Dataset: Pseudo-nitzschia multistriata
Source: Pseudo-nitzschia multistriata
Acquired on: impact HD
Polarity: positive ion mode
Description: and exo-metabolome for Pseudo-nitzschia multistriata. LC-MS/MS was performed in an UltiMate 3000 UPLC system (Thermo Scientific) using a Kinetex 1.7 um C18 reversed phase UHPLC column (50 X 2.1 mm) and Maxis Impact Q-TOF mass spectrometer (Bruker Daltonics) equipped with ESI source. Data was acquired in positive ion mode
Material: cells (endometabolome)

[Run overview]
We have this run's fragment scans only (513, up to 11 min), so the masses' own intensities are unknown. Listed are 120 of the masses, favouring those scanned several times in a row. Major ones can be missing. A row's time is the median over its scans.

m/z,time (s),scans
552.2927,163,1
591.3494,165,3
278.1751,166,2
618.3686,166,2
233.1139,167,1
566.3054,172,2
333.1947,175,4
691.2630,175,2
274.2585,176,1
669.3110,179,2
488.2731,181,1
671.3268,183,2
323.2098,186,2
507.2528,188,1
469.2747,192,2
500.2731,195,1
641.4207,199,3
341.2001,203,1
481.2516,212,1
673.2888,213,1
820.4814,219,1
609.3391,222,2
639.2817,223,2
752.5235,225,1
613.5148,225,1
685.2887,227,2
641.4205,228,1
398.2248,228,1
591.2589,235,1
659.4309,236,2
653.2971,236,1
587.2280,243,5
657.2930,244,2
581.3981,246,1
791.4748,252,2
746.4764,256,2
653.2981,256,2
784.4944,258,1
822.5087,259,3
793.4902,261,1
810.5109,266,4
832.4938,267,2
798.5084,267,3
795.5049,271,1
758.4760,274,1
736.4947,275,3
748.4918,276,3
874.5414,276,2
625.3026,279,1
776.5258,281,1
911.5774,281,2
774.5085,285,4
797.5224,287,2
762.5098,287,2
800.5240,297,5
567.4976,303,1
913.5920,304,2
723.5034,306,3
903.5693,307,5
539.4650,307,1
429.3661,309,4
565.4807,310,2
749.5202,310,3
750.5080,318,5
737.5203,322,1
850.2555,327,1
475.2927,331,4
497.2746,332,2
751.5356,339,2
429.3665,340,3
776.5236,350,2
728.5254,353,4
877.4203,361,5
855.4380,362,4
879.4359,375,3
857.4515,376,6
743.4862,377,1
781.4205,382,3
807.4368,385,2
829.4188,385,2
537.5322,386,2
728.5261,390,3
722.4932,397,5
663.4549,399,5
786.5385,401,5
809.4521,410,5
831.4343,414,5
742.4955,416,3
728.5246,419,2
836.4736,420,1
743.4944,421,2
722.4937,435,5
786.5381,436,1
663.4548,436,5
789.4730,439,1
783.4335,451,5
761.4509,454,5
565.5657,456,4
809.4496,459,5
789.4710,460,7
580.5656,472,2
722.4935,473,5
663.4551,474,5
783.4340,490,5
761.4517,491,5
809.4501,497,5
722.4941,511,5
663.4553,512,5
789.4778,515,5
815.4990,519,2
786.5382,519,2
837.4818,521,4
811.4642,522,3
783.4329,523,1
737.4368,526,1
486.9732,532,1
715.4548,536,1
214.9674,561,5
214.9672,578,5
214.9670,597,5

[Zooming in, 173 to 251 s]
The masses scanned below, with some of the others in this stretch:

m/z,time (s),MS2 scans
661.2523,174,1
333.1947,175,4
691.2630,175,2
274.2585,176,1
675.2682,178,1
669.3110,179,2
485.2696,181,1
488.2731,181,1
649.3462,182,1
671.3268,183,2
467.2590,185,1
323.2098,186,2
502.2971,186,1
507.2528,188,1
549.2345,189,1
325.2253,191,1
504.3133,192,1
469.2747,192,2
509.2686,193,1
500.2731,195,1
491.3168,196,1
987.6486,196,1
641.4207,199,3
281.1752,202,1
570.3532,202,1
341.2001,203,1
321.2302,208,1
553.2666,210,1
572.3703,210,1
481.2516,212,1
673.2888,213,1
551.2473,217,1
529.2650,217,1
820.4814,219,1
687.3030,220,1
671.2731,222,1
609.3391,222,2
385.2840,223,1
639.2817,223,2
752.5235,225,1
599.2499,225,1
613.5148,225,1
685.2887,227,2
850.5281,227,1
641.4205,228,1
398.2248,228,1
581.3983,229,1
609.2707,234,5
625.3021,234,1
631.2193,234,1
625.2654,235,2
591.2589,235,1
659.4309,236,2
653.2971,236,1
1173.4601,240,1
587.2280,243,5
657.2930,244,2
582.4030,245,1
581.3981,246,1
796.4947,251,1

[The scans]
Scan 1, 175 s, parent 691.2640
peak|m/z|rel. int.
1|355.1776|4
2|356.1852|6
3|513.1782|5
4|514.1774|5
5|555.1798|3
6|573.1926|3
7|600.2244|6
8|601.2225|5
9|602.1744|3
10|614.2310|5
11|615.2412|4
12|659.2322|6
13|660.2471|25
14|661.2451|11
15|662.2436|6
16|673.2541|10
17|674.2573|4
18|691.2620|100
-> Candidate ion formulas, none certain: C40H39N2O9+ 0.16.

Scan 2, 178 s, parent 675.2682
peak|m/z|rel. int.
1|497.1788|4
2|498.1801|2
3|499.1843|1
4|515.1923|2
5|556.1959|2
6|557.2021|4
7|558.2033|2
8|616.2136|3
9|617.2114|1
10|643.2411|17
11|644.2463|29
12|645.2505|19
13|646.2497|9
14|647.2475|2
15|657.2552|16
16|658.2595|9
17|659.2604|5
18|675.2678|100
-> Mass differences fit H2O to 657.2552, CH4O to 643.2411.

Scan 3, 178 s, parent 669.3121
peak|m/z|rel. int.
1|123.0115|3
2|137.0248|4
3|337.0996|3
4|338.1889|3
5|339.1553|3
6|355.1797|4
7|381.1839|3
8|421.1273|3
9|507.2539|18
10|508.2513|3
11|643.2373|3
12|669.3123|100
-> Ion formula probably C31H50NaO14+. This scan alone may not settle the call.

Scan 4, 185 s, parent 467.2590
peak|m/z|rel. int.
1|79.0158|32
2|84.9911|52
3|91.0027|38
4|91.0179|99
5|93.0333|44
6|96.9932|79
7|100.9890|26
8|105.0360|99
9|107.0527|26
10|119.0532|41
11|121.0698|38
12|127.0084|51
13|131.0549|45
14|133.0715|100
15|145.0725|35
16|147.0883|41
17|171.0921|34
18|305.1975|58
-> Small ions: 171.0921 C11H11N2+, 93.0333 C6H5O+.

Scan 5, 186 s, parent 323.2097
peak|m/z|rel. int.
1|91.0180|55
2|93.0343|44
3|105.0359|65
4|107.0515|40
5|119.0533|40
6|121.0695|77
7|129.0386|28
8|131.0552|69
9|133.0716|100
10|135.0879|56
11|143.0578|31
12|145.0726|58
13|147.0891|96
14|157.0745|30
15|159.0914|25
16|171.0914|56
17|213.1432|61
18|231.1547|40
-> Small ions: 171.0914 C11H11N2+, 159.0914 C10H11N2+. Often a marker: 159.0914 (tryptophan immonium); isomers are possible.

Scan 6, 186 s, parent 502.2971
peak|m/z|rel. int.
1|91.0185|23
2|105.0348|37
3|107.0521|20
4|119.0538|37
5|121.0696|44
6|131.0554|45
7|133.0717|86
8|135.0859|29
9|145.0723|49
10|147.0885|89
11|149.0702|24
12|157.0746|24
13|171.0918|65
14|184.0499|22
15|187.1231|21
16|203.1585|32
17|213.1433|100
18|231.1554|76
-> Small ions: 171.0918 C11H11N2+.

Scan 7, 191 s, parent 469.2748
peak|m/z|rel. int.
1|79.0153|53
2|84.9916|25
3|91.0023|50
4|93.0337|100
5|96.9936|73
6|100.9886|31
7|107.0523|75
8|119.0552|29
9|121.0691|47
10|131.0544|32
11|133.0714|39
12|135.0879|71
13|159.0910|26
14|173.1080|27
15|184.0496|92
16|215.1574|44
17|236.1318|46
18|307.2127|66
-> Small ions: 93.0337 C6H5O+.

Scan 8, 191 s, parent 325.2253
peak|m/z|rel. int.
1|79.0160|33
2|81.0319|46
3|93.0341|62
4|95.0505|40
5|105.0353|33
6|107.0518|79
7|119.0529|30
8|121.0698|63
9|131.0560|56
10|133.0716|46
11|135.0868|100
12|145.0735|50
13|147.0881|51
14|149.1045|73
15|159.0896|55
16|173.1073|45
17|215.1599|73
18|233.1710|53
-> Small ions: 173.1073 C11H13N2+.

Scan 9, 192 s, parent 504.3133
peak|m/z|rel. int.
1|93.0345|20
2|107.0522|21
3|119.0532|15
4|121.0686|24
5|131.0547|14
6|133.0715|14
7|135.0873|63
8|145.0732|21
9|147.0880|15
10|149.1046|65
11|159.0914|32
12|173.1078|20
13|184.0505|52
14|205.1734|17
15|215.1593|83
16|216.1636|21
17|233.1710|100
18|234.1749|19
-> Small ions: 173.1078 C11H13N2+, 159.0914 C10H11N2+. Often a marker: 159.0914 (tryptophan immonium); isomers are possible.

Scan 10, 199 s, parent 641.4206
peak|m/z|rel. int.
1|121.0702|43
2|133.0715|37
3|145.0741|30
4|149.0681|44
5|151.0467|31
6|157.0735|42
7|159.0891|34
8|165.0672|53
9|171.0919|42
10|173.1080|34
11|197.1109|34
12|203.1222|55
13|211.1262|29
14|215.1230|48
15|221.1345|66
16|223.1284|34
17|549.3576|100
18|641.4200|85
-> Small ions: 171.0919 C11H11N2+.

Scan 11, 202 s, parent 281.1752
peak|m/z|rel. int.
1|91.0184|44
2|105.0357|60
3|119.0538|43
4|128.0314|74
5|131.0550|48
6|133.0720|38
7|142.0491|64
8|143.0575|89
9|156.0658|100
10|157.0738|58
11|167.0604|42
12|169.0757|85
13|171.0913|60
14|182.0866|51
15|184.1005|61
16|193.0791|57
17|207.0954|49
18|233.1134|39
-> Small ions: 171.0913 C11H11N2+.

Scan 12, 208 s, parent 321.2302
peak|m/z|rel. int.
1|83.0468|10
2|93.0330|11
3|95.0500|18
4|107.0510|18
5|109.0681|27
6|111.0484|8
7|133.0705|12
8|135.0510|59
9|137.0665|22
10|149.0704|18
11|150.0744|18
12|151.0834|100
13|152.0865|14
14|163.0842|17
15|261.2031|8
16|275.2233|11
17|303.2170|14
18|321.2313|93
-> Mass differences fit CH2O2 to 275.2233. Small ions: 93.0330 C6H5O+.

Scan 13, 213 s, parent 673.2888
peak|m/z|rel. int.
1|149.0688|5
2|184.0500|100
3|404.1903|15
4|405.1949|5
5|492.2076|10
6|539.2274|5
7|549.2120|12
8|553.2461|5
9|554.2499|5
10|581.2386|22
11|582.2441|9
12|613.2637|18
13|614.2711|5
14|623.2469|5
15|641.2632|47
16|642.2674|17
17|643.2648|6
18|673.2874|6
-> C36H41N4O9+; most likely C36H40N4O9 as [M+H]+. No structure assigned. Estimated probability 0.81.
Peaks: 492.2076: C34H26N3O+ | 549.2120: C31H33O9+ | 554.2499: C29H36N3O8+ | 581.2386: C33H33N4O6+ | 613.2637: C34H37N4O7+ | 673.2874: precursor

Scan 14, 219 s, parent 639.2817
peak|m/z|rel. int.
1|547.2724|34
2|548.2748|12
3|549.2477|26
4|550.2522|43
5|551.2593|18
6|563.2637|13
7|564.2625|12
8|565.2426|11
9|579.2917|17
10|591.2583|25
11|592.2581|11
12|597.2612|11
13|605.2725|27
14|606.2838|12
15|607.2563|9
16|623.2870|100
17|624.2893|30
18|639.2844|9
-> Ion formula probably C36H39N4O7+. This scan alone may not settle the call.

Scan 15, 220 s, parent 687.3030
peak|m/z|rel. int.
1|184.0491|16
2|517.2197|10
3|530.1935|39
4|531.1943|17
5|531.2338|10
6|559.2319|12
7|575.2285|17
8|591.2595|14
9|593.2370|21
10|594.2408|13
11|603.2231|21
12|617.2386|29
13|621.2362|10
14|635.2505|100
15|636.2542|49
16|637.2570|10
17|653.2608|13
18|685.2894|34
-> Ion formula probably C37H43N4O9+. This scan alone may not settle the call. Estimated probability 0.68.
Peaks: 517.2197: C26H33N2O9+ | 531.2338: C27H35N2O9+ | 559.2319: C33H35O8+ | 593.2370: C31H35N3O9+• | 603.2231: C35H31N4O6+ | 617.2386: C36H33N4O6+ | 635.2505: C36H35N4O7+ | 653.2608: C36H37N4O8+

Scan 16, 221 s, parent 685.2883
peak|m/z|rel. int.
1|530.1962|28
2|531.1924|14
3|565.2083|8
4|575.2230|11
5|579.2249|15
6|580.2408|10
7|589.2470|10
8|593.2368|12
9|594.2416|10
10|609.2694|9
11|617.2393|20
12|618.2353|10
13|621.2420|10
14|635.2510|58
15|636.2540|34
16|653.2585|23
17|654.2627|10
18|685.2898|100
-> C37H41N4O9+; most likely C37H40N4O9 as [M+H]+. No structure assigned. Estimated probability 0.74.
Peaks: 530.1962: C34H28NO5+ | 565.2083: C32H29N4O6+ | 579.2249: C33H31N4O6+ | 580.2408: C31H36N2O9+• | 593.2368: C31H35N3O9+• | 609.2694: C35H37N4O6+ | 617.2393: C36H33N4O6+ | 635.2510: C36H35N4O7+ | 653.2585: C36H37N4O8+ | 685.2898: precursor

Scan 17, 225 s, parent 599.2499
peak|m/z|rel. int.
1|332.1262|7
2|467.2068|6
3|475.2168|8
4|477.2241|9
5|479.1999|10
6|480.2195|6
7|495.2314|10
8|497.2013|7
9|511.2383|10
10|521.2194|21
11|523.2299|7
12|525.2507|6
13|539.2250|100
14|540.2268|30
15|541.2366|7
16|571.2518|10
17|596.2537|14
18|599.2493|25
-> Ion formula probably C32H39O11+.

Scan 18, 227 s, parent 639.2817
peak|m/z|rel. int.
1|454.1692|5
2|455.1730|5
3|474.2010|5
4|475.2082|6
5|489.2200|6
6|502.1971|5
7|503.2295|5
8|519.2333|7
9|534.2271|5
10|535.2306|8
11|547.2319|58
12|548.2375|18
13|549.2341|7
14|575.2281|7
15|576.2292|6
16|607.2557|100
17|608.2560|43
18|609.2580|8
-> C36H39N4O7+; most likely C36H38N4O7 as [M+H]+. No structure assigned. Estimated probability 0.74. Likely class: Tetrapyrroles and derivatives.
Peaks: 474.2010: C27H28N3O5+ | 502.1971: C28H28N3O6+ | 503.2295: C28H31N4O5+ | 534.2271: C34H32NO5+ | 547.2319: C30H33N3O7+• | 575.2281: C34H31N4O5+ | 607.2557: C35H35N4O6+
Possible structures for C36H38N4O7 [M+H]+ (probability): C=CC1=C(C)C(C=C2N=C(C3=c4[nH]c(=Cc5[nH]c(C=O)c(C)c5CC)c(C)c4C(=O)C3C(=O)OC)C(CCC(=O)OC)C2C)=NC1=O 19% | C=Cc1c2[nH]c(c1CO)C=C1NC(=C3c4[nH]c(c(C)c4C(=O)C3C(=O)OC)C=c3[nH]c(c(C=O)c3CC)=C2)C(CCC(=O)OC)C1C 7% | C=Cc1c2[nH]c(c1C)C=C1NC(=C3c4[nH]c(c(CO)c4C(=O)C3C(=O)OC)C=c3[nH]c(c(C=O)c3CC)=C2)C(CCC(=O)OC)C1C 5% | not listed 69%

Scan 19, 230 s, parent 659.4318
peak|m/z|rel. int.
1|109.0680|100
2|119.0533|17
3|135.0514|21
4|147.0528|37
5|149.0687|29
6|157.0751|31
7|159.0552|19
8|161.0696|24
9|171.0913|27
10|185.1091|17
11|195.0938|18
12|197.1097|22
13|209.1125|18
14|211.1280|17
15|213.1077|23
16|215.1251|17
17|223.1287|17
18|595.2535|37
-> Small ions: 171.0913 C11H11N2+.

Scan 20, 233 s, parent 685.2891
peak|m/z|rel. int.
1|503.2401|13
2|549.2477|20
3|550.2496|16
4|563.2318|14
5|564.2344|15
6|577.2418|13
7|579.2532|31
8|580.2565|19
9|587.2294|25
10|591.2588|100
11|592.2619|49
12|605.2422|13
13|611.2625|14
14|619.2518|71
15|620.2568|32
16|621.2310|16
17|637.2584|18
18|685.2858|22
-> Ion formula probably C37H41N4O9+. This scan alone may not settle the call. Estimated probability 0.70.
Peaks: 503.2401: C26H35N2O8+ | 549.2477: C32H37O8+ | 563.2318: C35H33NO6+• | 564.2344: C30H34N3O8+ | 580.2565: C35H36N2O6+• | 619.2518: C33H37N3O9+• | 685.2858: precursor

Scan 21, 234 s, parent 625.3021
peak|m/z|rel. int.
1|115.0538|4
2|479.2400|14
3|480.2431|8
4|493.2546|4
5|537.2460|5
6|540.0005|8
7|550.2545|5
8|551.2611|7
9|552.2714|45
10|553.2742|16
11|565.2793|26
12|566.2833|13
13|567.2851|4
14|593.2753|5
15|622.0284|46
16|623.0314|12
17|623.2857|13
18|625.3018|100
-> Ion formula probably C36H41N4O6+. This scan alone may not settle the call.

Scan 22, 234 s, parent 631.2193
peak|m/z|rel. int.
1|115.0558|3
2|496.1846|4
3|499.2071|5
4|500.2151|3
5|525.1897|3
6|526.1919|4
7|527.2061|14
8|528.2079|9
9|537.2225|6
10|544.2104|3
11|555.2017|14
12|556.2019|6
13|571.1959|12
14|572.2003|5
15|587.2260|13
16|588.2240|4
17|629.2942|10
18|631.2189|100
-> C36H31N4O7+; most likely C36H30N4O7 as [M+H]+. No structure assigned.

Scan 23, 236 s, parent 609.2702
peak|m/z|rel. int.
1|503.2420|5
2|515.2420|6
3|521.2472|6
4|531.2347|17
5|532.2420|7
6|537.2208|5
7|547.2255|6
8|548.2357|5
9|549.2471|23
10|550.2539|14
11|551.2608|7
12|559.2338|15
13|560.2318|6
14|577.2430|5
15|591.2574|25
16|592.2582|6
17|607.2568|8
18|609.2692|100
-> Ion formula probably C34H41O10+.

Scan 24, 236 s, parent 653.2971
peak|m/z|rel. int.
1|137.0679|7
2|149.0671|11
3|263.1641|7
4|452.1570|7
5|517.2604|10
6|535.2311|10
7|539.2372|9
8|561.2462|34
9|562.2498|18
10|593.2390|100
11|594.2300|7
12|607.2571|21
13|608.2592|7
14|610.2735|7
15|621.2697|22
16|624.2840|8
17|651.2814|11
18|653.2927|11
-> C37H41N4O7+; most likely C37H40N4O7 as [M+H]+. No structure assigned. Estimated probability 0.87. Likely class: Tetrapyrroles and derivatives. This scan alone may not settle the call.
Peaks: 263.1641: C16H23O3+ | 517.2604: C33H33N4O2+ | 561.2462: C31H35N3O7+• | 593.2390: C34H33N4O6+ | 621.2697: C36H37N4O6+ | 653.2927: precursor
Possible structures for C37H40N4O7 [M+H]+ (probability): C=Cc1c(C)c2cc3nc(c4c5nc(cc6[nH]c(cc1[nH]2)c(C)c6CC)C(C)=C5C(=O)OC4(OC)C(=O)OC)C(CCC(=O)OC)C3C 7% | C=Cc1c(C)c2cc3nc(c(C(=O)C(=O)OC)c4nc(cc5[nH]c(cc1[nH]2)c(C)c5CC)C(C)=C4C(=O)OC)C(CCC(=O)OC)C3C (in silico) 3% | not listed 90%

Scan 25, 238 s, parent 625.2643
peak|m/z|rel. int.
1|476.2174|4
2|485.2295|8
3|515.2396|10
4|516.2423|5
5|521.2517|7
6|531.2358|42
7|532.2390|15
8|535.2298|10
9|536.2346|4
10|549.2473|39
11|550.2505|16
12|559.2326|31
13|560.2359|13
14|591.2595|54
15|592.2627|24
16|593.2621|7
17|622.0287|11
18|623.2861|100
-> Ion formula probably C35H37N4O7+. This scan alone may not settle the call.

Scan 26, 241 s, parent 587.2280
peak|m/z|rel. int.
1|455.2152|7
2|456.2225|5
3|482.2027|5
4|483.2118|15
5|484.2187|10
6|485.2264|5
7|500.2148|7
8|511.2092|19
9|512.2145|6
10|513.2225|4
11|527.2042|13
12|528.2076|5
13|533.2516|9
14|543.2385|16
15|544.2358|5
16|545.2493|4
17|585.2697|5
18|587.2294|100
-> Mass differences fit CO2 to 543.2385. Candidate ion formulas, none certain: C26H39N2O11S+ 0.10.

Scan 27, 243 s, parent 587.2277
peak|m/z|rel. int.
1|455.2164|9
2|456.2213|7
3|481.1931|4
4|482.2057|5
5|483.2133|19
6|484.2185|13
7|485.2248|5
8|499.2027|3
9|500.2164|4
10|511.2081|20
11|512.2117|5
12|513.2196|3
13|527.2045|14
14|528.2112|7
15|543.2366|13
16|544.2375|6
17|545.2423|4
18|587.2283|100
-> Mass differences fit CO2 to 543.2366, C2H4O2 to 527.2045.

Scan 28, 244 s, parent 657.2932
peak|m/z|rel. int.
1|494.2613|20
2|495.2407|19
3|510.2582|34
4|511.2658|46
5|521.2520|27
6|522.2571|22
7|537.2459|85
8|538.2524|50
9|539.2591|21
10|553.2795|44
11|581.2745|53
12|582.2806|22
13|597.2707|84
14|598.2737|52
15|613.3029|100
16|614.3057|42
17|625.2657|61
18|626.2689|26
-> Ion formula probably C36H41N4O8+. Another ion of the same compound would help confirm this. Estimated probability 0.69.
Peaks: 510.2582: C28H36N3O6+ | 537.2459: C29H35N3O7+• | 581.2745: C34H37N4O5+ | 597.2707: C34H37N4O6+ | 613.3029: C35H41N4O6+ | 625.2657: C35H37N4O7+

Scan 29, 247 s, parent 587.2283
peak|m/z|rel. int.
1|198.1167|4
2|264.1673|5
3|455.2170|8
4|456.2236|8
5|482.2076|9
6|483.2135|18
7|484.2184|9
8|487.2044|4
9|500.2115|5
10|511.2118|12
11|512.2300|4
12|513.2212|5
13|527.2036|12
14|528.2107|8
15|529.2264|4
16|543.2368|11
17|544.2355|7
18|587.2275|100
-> Mass differences fit CO2 to 543.2368.

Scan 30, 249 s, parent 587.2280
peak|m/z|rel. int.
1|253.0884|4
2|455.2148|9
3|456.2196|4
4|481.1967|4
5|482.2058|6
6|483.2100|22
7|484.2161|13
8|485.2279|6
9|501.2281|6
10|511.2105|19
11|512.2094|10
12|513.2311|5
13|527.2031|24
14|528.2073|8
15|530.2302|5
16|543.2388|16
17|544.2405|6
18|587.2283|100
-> Unknown.

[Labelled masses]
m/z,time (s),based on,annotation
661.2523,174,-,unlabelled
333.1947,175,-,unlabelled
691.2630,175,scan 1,unlabelled
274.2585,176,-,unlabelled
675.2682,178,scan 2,unlabelled
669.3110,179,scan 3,tentatively C31H50NaO14+
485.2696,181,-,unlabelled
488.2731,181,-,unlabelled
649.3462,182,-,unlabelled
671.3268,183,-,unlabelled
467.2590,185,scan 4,unlabelled
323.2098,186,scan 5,unlabelled
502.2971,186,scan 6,unlabelled
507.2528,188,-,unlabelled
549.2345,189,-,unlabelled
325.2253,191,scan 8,unlabelled
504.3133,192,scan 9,unlabelled
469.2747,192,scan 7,unlabelled
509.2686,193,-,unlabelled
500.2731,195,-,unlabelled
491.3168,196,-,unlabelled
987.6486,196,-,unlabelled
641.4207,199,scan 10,unlabelled
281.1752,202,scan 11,unlabelled
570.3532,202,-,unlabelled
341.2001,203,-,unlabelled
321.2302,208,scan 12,unlabelled
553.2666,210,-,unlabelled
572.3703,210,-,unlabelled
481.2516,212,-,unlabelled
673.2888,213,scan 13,probably C36H40N4O9 [M+H]+
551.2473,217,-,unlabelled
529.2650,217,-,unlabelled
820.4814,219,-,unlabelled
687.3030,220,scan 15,tentatively C37H43N4O9+
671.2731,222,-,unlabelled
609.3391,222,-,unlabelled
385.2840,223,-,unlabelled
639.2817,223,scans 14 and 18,probably C36H38N4O7 [M+H]+
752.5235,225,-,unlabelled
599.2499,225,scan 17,tentatively C32H39O11+
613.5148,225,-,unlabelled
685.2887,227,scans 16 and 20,probably C37H40N4O9 [M+H]+
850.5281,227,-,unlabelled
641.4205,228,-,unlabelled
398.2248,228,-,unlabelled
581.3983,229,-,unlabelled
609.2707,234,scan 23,tentatively C34H41O10+
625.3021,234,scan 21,tentatively C36H41N4O6+
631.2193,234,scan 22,probably C36H30N4O7 [M+H]+
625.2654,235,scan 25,tentatively C35H37N4O7+
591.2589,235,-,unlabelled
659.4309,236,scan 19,unlabelled
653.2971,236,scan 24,probably C37H40N4O7 [M+H]+
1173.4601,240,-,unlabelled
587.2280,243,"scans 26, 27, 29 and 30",unlabelled
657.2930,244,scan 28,tentatively C36H41N4O8+
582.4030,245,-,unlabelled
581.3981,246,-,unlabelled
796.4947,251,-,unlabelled